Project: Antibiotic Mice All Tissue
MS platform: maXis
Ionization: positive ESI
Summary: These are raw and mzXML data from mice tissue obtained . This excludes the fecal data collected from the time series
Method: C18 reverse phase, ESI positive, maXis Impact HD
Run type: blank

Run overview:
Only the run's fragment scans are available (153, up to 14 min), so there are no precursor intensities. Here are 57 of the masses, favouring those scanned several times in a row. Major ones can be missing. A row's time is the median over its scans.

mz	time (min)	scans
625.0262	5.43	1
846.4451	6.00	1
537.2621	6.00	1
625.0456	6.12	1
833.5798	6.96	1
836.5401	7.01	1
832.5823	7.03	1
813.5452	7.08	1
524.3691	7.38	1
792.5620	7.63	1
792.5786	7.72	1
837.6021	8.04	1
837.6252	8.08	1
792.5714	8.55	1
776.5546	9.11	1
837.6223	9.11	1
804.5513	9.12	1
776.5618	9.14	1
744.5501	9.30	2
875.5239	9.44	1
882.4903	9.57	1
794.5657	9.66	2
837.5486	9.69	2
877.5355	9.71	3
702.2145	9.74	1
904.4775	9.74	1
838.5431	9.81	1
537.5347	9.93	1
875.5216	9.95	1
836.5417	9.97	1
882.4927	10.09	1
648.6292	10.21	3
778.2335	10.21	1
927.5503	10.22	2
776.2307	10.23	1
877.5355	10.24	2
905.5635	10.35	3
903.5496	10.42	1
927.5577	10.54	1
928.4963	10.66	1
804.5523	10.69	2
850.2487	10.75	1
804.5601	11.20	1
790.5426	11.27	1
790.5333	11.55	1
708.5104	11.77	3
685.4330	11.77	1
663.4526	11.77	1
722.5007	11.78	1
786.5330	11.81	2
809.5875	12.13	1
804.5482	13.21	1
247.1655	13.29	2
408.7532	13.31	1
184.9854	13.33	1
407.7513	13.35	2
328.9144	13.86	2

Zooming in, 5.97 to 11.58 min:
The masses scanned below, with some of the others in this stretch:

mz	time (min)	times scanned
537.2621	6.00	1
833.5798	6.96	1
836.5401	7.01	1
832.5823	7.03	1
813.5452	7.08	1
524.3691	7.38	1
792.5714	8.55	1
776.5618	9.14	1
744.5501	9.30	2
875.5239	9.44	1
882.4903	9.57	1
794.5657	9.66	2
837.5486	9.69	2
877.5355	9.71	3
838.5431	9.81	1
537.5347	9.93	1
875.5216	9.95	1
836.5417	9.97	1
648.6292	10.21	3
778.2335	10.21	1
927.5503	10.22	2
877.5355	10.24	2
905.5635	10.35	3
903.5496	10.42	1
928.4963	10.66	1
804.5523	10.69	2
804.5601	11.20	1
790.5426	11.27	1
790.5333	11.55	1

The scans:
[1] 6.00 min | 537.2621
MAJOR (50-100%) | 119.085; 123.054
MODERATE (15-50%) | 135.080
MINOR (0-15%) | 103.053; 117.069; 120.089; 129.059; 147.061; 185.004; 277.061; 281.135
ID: Ranked ion formulas (unconfirmed): C27H41N2O7S+ 0.08.

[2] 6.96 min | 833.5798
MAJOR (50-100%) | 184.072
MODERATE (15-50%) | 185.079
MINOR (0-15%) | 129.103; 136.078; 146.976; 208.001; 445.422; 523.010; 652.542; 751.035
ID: Tentative composition C47H82N2O8P+. This ion alone may not settle the call.
Peak assignments: m/z 129.103 C6H13N2O+; m/z 185.079 C9H13O4+; m/z 208.001 C5H7NO6P+; m/z 445.422 C27H57O4+

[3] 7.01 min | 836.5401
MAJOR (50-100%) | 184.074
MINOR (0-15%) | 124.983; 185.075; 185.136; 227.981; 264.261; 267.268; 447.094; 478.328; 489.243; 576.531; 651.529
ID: C46H79NO10P+; most likely C46H78NO10P as [M+H]+. No structure assigned. Likely class: Glycerophospholipids.
Peak assignments: m/z 267.268 C18H35O+; m/z 489.243 C27H38O6P+; m/z 576.531 C37H70NO3+

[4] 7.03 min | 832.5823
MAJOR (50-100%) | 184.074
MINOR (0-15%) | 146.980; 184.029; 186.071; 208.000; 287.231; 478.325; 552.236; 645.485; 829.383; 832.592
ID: C48H83NO8P+; most likely C48H82NO8P as [M+H]+. No structure assigned. Likely class: Glycerophospholipids.
Peak assignments: m/z 208.000 C5H7NO6P+; m/z 478.325 C24H49NO6P+; m/z 645.485 C36H70O7P+; m/z 832.592 precursor

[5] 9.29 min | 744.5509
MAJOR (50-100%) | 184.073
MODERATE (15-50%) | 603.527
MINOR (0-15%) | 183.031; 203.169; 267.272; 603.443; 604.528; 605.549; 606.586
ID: Ion formula C41H79NO8P+; adduct and structure open. Likely class: Glycerophospholipids.
Peak assignments: m/z 605.549 C39H73O4+

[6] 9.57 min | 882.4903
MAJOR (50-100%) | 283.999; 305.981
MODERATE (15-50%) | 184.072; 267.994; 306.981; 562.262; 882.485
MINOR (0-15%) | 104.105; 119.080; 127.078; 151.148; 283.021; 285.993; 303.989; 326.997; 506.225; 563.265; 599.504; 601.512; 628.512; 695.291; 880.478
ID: Fragments with one fitting formula: 151.148 C11H19+, 119.080 C4H11N2O2+.

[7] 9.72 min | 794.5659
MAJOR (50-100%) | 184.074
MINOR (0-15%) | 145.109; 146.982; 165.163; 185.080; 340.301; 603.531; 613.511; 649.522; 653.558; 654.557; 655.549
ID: [M+H]+ of PE 40:5, C45H80NO8P.
Peak assignments: m/z 165.163 C12H21+; m/z 185.080 C9H13O4+; m/z 340.301 C24H38N+; m/z 603.531 C39H71O4+; m/z 649.522 C43H69O4+; m/z 654.557 C39H77NO4P+

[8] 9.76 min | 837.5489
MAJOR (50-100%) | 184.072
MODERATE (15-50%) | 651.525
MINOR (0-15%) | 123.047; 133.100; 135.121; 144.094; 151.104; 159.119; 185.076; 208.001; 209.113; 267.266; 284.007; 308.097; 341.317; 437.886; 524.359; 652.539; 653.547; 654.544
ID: A weak lead: PS 40:6, C46H78NO10P, [M+H]+. What was isolated is the M+1 isotope of that ion.

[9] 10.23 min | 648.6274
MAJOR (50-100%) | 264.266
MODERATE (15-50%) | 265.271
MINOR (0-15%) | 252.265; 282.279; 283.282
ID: Level 3: Cer 18:1;O2/24:1 | C42H81NO3 | [M+H]+.
Peak assignments: m/z 264.266 C18H34N+; m/z 282.279 C18H36NO+

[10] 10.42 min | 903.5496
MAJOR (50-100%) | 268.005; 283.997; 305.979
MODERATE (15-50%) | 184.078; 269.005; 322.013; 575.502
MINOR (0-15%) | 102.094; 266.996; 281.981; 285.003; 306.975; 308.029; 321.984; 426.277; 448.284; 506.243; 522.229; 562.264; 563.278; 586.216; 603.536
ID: Unknown.

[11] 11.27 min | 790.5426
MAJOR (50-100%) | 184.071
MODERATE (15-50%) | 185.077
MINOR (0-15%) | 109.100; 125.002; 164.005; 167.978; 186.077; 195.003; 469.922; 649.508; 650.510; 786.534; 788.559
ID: Ion formula C45H77NO8P+; adduct and structure open. Likely class: Glycerophospholipids.
Peak assignments: m/z 109.100 C8H13+

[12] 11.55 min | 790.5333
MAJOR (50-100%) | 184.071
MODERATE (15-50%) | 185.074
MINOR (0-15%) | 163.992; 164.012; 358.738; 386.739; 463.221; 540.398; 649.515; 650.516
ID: Tentative composition C45H77NO8P+. Likely class: Glycerophospholipids.
Peak assignments: m/z 463.221 C25H36O6P+; m/z 650.516 C42H68NO4+

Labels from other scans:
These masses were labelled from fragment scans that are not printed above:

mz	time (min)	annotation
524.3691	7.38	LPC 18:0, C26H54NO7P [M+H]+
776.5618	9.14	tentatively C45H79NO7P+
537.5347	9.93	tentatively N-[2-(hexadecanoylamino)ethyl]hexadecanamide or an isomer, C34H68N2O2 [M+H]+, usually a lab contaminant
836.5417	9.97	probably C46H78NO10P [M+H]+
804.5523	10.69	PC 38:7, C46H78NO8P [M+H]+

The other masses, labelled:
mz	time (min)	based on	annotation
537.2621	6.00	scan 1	unassigned
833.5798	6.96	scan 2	tentatively C47H82N2O8P+
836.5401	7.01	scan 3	probably C46H78NO10P [M+H]+
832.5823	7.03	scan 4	probably C48H82NO8P [M+H]+
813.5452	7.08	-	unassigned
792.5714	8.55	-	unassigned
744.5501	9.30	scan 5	C41H79NO8P+
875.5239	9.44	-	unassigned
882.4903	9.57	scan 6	unassigned
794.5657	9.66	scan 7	PE 40:5, C45H80NO8P [M+H]+
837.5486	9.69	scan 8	perhaps an isotope peak of C46H79NO10P+
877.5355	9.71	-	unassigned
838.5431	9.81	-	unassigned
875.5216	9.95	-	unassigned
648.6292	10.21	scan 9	Cer 18:1;O2/24:1, C42H81NO3 [M+H]+
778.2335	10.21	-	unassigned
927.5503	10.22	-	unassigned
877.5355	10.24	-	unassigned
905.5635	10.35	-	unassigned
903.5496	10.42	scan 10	unassigned
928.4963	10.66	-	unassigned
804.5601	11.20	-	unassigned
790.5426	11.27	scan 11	C45H77NO8P+
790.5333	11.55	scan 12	tentatively C45H77NO8P+